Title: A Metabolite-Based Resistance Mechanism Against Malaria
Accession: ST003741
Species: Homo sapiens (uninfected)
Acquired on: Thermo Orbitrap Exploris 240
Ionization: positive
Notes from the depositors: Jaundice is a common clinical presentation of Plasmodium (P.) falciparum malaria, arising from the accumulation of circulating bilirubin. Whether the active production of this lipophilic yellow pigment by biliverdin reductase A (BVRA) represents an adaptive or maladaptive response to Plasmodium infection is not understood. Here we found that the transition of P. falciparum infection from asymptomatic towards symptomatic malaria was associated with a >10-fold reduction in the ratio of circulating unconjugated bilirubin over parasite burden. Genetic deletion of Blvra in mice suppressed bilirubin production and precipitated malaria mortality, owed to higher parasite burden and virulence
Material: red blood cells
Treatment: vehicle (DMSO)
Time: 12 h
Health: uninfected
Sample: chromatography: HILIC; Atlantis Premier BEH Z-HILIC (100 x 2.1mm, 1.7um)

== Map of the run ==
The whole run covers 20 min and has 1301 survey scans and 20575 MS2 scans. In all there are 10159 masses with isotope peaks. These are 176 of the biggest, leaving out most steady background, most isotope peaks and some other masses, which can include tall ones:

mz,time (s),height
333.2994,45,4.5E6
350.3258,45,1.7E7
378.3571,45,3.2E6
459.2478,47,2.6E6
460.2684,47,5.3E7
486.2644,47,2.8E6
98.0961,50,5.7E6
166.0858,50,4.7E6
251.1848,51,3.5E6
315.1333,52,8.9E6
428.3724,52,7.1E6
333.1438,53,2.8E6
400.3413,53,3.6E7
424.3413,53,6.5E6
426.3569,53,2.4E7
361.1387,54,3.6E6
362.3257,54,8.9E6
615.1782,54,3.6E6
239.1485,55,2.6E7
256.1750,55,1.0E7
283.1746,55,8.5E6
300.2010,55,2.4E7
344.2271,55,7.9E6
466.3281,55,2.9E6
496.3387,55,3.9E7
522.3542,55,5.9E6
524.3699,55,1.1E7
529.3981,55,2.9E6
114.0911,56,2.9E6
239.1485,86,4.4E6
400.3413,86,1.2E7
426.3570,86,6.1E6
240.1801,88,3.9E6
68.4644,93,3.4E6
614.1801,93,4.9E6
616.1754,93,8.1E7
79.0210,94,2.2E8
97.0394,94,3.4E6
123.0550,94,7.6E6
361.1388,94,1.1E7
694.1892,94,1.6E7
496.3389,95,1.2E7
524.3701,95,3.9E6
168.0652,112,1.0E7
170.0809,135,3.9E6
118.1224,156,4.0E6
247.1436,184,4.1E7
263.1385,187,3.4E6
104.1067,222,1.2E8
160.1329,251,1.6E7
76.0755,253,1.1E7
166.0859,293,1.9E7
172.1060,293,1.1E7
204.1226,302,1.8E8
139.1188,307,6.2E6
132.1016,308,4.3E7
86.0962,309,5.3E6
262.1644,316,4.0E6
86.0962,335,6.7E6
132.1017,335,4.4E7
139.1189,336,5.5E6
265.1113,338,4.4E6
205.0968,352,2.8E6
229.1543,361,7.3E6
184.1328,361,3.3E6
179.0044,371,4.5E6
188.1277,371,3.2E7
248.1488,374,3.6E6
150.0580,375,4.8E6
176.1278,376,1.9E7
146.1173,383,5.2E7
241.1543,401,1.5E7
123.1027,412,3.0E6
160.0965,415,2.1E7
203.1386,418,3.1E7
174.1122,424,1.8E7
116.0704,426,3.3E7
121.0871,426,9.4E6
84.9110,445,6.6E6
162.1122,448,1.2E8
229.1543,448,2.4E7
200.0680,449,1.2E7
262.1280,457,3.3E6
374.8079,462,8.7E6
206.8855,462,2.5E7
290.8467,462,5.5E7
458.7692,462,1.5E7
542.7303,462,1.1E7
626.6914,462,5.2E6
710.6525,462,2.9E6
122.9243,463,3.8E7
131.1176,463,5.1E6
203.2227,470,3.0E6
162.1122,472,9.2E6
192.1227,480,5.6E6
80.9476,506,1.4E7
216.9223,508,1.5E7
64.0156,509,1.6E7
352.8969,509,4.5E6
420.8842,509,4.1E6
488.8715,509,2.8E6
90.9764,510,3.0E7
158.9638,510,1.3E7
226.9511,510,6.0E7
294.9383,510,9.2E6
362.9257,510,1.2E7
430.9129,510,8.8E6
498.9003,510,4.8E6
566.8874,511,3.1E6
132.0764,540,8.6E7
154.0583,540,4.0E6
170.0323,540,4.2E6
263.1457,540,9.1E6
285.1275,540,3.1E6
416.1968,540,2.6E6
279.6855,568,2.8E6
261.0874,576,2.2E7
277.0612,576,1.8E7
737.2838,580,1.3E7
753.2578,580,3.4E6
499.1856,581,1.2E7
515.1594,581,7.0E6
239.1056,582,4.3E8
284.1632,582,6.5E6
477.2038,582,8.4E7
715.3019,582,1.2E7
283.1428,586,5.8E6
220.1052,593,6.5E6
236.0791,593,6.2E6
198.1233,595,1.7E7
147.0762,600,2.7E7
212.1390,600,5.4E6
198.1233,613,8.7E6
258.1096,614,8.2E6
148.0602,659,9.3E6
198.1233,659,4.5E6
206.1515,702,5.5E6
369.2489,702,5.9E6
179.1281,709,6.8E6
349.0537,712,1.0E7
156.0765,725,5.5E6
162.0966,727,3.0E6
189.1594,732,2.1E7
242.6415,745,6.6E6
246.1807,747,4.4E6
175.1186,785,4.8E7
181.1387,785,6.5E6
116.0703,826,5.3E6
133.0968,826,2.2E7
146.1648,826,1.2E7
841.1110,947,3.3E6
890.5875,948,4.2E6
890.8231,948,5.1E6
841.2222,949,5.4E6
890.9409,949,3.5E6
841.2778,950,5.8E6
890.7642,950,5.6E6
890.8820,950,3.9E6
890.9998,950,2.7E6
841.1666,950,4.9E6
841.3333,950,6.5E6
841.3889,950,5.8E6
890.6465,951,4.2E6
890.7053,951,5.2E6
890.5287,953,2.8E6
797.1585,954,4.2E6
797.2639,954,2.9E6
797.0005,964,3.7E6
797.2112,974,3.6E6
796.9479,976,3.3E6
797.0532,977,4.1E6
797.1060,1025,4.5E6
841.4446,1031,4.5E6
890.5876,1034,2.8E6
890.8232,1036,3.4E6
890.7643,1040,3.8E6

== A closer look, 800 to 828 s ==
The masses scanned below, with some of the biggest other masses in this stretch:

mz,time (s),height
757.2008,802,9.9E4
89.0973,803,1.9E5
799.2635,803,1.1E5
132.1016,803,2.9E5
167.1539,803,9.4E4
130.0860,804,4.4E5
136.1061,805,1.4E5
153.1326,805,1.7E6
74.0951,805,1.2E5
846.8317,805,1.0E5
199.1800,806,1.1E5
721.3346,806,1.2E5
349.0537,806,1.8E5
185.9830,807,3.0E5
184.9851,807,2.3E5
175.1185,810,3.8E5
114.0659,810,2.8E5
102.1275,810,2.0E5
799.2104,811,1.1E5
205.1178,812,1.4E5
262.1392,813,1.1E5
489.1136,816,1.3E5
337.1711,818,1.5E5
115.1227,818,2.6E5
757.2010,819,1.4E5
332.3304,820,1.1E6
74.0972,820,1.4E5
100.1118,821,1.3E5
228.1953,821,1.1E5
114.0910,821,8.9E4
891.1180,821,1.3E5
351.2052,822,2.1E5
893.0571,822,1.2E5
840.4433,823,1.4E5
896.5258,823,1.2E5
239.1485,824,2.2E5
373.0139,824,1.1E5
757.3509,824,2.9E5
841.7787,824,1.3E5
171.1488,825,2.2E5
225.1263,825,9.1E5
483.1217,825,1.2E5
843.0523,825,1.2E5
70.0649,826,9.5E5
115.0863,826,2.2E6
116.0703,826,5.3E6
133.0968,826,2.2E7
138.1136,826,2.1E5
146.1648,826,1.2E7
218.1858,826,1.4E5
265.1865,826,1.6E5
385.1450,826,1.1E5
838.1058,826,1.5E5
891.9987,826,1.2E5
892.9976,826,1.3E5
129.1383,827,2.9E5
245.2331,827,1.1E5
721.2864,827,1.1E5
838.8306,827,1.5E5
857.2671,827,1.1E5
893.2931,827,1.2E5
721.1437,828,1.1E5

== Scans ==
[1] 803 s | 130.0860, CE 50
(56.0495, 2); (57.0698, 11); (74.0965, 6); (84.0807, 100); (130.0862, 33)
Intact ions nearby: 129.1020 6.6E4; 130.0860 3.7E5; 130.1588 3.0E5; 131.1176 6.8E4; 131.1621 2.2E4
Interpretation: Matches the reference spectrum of Pipecolic acid. Formula C6H11NO2, ion [M+H]+, structure C1CCCC(C(=O)O)N1. Class: Organic acids and derivatives > Carboxylic acids and derivatives.
Annotated peaks:
130.0862: precursor
84.0807: C5H10N+ tetrahydropyridinium (piperidine type)
74.0965: C4H12N+
57.0698: C4H9+
56.0495: C3H6N+

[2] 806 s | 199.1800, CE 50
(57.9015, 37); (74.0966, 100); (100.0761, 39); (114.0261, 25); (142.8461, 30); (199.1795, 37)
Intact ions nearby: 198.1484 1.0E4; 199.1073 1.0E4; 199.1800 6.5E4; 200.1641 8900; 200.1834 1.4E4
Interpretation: Ion C11H23N2O+, likely [M+H]+ of C11H22N2O; structure open. Confidence 0.78. Likely class: Organic carbonic acids and derivatives.
Annotated peaks:
199.1795: precursor
100.0761: C5H10NO+
74.0966: C4H12N+
Possible structures for C11H22N2O [M+H]+ (probability):
3-cyclohexyl-1,1-diethylurea, CCN(CC)C(=O)NC1CCCCC1: 0.37
not listed: 0.63

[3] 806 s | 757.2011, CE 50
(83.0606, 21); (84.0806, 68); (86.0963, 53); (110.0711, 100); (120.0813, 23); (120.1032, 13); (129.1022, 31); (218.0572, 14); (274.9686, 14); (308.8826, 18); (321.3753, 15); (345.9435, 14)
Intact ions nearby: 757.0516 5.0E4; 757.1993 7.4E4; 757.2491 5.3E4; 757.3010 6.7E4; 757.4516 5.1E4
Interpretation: Fragments with one fitting formula: 129.1022 C6H13N2O+, 110.0711 C5H8N3+, 86.0963 C5H12N+, 84.0806 C5H10N+, 83.0606 C4H7N2+. The spectrum may be mixed.

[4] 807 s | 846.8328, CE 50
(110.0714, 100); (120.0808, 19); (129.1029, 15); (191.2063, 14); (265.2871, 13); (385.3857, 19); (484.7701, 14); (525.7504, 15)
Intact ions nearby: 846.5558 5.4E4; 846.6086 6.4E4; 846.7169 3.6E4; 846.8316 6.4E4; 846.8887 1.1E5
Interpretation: Fragments with one fitting formula: 120.0808 C8H10N+, 110.0714 C5H8N3+. The spectrum may be mixed.

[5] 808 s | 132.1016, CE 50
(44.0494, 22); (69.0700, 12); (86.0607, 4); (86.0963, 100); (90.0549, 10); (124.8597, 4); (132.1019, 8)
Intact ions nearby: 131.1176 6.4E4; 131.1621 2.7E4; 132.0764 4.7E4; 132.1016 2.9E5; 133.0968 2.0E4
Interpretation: Likely Leucine, CC(C)CC(N)C(=O)O or a close isomer (C6H13NO2, [M+H]+). Confidence 0.82. Likely class: Carboxylic acids and derivatives.
Annotated peaks:
132.1019: precursor
90.0549: C3H8NO2+
86.0963: C5H12N+
69.0700: C5H9+
44.0494: C2H6N+

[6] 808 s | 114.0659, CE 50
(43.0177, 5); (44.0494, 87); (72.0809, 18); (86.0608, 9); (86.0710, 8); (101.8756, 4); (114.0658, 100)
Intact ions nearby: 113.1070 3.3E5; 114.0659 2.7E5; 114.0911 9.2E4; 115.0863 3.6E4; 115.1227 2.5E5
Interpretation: [M+H]+ of C4H7N3O, probably Creatinine, CN1CC(=O)NC1=N. Confidence 0.87. Likely class: Carboxylic acids and derivatives.
Annotated peaks:
114.0658: precursor
86.0710: C3H8N3+
44.0494: C2H6N+
43.0177: C2H3O+
Possible structures for C4H7N3O [M+H]+ (probability):
Creatinine, CN1CC(=O)NC1=N: 0.87
not listed: 0.13

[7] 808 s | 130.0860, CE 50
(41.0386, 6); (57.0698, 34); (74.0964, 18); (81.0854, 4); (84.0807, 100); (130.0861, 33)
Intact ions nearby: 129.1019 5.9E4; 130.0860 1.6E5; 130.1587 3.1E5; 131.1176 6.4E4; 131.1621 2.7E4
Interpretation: Ion C6H12NO2+, likely [M+H]+ of C6H11NO2; structure open. Confidence 0.86. The spectrum may be mixed.
Annotated peaks:
130.0861: precursor
84.0807: C5H10N+
74.0964: C4H12N+
57.0698: C4H9+
41.0386: C3H5+
Possible structures for C6H11NO2 [M+H]+ (probability):
cycloleucine, NC1(C(=O)O)CCCC1: 0.37
(4-methylpyrrolidin-2-yl) formate, CC1CNC(OC=O)C1: 0.03
not listed: 0.60

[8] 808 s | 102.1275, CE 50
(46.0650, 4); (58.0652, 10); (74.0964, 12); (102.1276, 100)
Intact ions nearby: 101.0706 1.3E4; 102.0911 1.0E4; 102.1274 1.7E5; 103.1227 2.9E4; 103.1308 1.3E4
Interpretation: [M+H]+ of C6H15N, probably Triethylamine, CCN(CC)CC. Confidence 0.71. Likely class: Organonitrogen compounds.
Annotated peaks:
102.1276: precursor
74.0964: C4H12N+
58.0652: C3H8N+
46.0650: C2H8N+
Possible structures for C6H15N [M+H]+ (probability):
Triethylamine, CCN(CC)CC: 0.71
not listed: 0.29

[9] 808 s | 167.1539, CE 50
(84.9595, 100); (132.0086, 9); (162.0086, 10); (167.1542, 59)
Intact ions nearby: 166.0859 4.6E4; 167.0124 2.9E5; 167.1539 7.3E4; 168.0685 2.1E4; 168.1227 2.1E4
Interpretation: Best ion formula, uncertain: C10H19N2+. Much of the strong signal is not assigned to this ion. The spectrum may be mixed.

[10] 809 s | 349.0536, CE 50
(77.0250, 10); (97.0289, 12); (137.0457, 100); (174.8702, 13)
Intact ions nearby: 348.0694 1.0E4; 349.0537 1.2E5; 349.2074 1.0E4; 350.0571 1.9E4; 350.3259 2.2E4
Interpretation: Tentatively Inosine-5'-monophosphate, O=c1nc[nH]c2c1ncn2C1OC(COP(=O)(O)O)C(O)C1O or a related isomer (C10H13N4O8P, [M+H]+). Confidence 0.64.
Annotated peaks:
137.0457: C5H5N4O+
97.0289: C5H5O2+
77.0250: C5H3N+•
Possible structures for C10H13N4O8P [M+H]+ (probability):
Inosine-5'-monophosphate, O=c1nc[nH]c2c1ncn2C1OC(COP(=O)(O)O)C(O)C1O: 0.49
Inosine 2'-phosphate, O=c1nc[nH]c2c1ncn2C1OC(CO)C(O)C1OP(=O)(O)O: 0.06
O=P(O)(O)OCC1OC(n2cnc3nc(O)ncc32)C(O)C1O: 0.05
not listed: 0.40

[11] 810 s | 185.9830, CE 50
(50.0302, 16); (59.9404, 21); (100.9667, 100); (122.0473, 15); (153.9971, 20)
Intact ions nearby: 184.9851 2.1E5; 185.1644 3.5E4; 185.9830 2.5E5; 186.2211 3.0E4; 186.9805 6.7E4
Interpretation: Reads as inorganic or metal-containing ion. A better scan would help confirm this. Confidence 0.78.

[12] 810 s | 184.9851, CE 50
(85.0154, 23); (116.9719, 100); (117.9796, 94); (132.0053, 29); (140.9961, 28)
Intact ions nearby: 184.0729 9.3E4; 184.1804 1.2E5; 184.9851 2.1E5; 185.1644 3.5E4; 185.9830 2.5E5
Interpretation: Reads as inorganic or metal-containing ion. A better scan would help confirm this. Confidence 0.78.

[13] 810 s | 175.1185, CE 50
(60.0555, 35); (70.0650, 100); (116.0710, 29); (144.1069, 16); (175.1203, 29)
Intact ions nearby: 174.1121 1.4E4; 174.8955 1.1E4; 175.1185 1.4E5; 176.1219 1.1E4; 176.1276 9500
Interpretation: [M+H]+ of C6H14N4O2, probably Arginine, NC(N)=NCCCC(N)C(=O)O. Confidence 0.89. Likely class: Carboxylic acids and derivatives.
Annotated peaks:
175.1203: precursor
116.0710: C5H10NO2+ (*CCCC(N)C(=O)O)
70.0650: C4H8N+
Possible structures for C6H14N4O2 [M+H]+ (probability):
Arginine, NC(N)=NCCCC(N)C(=O)O: 0.89
not listed: 0.11

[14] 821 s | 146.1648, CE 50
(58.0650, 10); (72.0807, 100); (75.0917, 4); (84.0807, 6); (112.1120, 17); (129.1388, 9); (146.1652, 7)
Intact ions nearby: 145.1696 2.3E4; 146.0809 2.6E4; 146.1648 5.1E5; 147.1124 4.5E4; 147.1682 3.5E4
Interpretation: Level 2: spermidine | C7H19N3 | [M+H]+ | NCCCCNCCCN Regioisomers cannot be ruled out by MS2. Class: Organic nitrogen compounds > Organonitrogen compounds.
Annotated peaks:
146.1652: precursor
129.1388: C7H17N2+
75.0917: C3H11N2+
72.0807: C4H10N+ (*CCCCN)
58.0650: C3H8N+

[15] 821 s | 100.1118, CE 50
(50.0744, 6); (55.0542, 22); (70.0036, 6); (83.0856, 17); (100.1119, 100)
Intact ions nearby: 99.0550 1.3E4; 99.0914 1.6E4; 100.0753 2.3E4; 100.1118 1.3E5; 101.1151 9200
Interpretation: Composition C6H14N+; not identified further. Confidence 1.00. Likely class: Organonitrogen compounds.
Annotated peaks:
100.1119: precursor
83.0856: C6H11+
55.0542: C4H7+

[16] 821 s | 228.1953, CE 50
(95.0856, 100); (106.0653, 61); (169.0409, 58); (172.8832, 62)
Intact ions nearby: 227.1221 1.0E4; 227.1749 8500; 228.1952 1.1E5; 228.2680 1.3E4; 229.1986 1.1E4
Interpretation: Composition C13H26NO2+; not identified further. Confidence 0.99.
Annotated peaks:
95.0856: C7H11+

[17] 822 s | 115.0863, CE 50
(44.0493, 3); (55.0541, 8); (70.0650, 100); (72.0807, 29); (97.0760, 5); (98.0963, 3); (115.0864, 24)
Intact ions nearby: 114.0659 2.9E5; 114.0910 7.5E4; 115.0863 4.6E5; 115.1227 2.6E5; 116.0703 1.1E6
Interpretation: Ion C5H11N2O+, likely [M+H]+ of C5H10N2O; structure open. Confidence 0.75. Likely class: Carboxylic acids and derivatives.
Annotated peaks:
115.0864: precursor
97.0760: C5H9N2+
72.0807: C4H10N+
70.0650: C4H8N+
55.0541: C4H7+
Possible structures (probability):
3-aminopiperidin-2-one, NC1CCCNC1=O as [M+H]+: 0.46
Ornithine, NCCCC(N)C(=O)O as [M+H-H2O]+: 0.18
not listed: 0.36

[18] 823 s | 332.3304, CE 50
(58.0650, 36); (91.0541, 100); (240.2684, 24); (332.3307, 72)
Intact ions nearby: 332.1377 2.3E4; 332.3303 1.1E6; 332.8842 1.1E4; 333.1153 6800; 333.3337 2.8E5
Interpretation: [M]+ of C23H42N: Benzyl-dimethyl-tetradecylammonium, CCCCCCCCCCCCCC[N+](C)(C)Cc1ccccc1, or an isomer much like it. Confidence 0.96. Likely class: Benzene and substituted derivatives.
Annotated peaks:
332.3307: precursor
240.2684: C16H34N+
91.0541: C7H7+
58.0650: C3H8N+

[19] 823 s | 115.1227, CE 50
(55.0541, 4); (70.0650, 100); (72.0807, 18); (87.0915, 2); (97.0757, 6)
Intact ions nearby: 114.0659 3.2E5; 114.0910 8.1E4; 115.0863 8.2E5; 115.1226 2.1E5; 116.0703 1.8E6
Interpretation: Ion C6H15N2+, likely [M+H]+ of C6H14N2; structure open. Confidence 0.96.
Annotated peaks:
72.0807: C4H10N+
70.0650: C4H8N+
55.0541: C4H7+

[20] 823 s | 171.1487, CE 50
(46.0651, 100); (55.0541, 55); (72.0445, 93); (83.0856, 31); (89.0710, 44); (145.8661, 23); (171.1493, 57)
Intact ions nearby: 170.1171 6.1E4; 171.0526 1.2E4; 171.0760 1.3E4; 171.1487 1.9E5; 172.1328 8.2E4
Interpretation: 3-Cyclohexyl-1,1-dimethylurea, CN(C)C(=O)NC1CCCCC1; C9H18N2O, [M+H]+. No standard was run. Confidence 0.92. Likely class: Organic carbonic acids and derivatives.
Annotated peaks:
171.1493: precursor
89.0710: C3H9N2O+
83.0856: C6H11+ (*C1CCCCC1)
72.0445: C3H6NO+
55.0541: C4H7+
46.0651: C2H8N+
Possible structures for C9H18N2O [M+H]+ (probability):
3-Cyclohexyl-1,1-dimethylurea, CN(C)C(=O)NC1CCCCC1: 0.92
not listed: 0.08

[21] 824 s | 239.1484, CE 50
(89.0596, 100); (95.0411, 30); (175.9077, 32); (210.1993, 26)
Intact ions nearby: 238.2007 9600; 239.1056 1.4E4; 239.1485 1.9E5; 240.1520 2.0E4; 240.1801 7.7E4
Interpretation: Composition C10H23O6+; not identified further. Confidence 0.94.
Annotated peaks:
89.0596: C4H9O2+
Possible structures for C10H22O6 [M+H]+ (probability):
pentaethylene glycol, OCCOCCOCCOCCOCCO: 0.42
not listed: 0.58

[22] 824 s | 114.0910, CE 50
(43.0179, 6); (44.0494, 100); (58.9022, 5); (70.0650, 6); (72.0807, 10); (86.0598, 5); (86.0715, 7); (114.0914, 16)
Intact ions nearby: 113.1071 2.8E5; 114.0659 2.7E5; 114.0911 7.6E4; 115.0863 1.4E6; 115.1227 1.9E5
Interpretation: Composition C6H12NO+; not identified further. Confidence 0.97.
Annotated peaks:
114.0914: precursor
86.0598: C4H8NO+
72.0807: C4H10N+
70.0650: C4H8N+
44.0494: C2H6N+
43.0179: C2H3O+

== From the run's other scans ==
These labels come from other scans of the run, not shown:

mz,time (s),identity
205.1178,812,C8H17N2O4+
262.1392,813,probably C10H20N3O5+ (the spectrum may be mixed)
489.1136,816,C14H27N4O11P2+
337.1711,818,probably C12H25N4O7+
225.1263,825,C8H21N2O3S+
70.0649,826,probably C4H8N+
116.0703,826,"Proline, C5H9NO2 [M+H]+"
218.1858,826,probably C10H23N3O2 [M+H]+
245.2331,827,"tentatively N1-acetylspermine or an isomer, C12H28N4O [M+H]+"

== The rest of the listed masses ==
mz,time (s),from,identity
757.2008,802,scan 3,no label
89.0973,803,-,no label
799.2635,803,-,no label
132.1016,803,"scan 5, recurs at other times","likely Leucine or an isomer, C6H13NO2 [M+H]+ (perhaps background, or a peak's tail)"
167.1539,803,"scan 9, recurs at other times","tentatively C10H19N2+ (the spectrum may be mixed) (perhaps background, or a peak's tail)"
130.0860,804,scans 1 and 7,"putatively Pipecolic acid, C6H11NO2 [M+H]+"
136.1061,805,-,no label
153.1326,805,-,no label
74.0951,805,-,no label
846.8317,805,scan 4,no label
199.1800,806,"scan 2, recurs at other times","probably C11H22N2O [M+H]+ (perhaps background, or a peak's tail)"
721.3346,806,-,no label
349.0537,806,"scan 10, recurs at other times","tentatively Inosine-5'-monophosphate or an isomer, C10H13N4O8P [M+H]+ (perhaps background, or a peak's tail)"
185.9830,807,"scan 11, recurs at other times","probably an inorganic or metal-containing ion (perhaps background, or a peak's tail)"
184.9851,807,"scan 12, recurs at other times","probably an inorganic or metal-containing ion (perhaps background, or a peak's tail)"
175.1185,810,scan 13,"likely Arginine, C6H14N4O2 [M+H]+"
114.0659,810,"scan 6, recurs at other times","likely Creatinine, C4H7N3O [M+H]+ (perhaps background, or a peak's tail)"
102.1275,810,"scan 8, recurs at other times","likely Triethylamine, C6H15N [M+H]+, usually a lab contaminant (perhaps background, or a peak's tail)"
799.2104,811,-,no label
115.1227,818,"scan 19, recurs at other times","probably C6H14N2 [M+H]+ (perhaps background, or a peak's tail)"
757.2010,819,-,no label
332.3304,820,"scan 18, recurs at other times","Benzyl-dimethyl-tetradecylammonium or an isomer, C23H42N [M]+, usually a lab contaminant (perhaps background, or a peak's tail)"
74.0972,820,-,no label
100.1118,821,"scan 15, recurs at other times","C6H14N+ (perhaps background, or a peak's tail)"
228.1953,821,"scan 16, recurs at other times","C13H26NO2+ (perhaps background, or a peak's tail)"
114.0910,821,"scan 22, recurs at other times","C6H12NO+ (perhaps background, or a peak's tail)"
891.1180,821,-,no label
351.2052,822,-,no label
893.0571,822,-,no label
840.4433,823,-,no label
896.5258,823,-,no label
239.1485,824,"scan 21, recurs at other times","C10H23O6+ (perhaps background, or a peak's tail)"
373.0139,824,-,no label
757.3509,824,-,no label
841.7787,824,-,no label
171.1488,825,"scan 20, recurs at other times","3-Cyclohexyl-1,1-dimethylurea, C9H18N2O [M+H]+ (perhaps background, or a peak's tail)"
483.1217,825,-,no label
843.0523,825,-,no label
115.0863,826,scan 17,probably C5H10N2O [M+H]+
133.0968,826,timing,probably [M+NH4]+ of the molecule that gives 116.0703 (Proline)
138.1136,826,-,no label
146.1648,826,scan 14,"putatively spermidine, C7H19N3 [M+H]+"
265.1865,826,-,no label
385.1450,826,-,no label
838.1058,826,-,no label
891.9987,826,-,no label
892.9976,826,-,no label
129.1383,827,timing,probably [M+H-NH3]+ of the molecule that gives 146.1648 (putatively spermidine)
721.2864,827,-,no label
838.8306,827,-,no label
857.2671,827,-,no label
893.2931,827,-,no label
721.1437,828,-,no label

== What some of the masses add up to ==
- At 826 s, 2 masses probably come from one molecule, putatively spermidine (C7H19N3): 146.1648 [M+H]+ and 129.1383 [M+H-NH3]+.
- At 826 s, 2 masses probably come from one molecule, Proline (C5H9NO2): 116.0703 [M+H]+ and 133.0968 [M+NH4]+.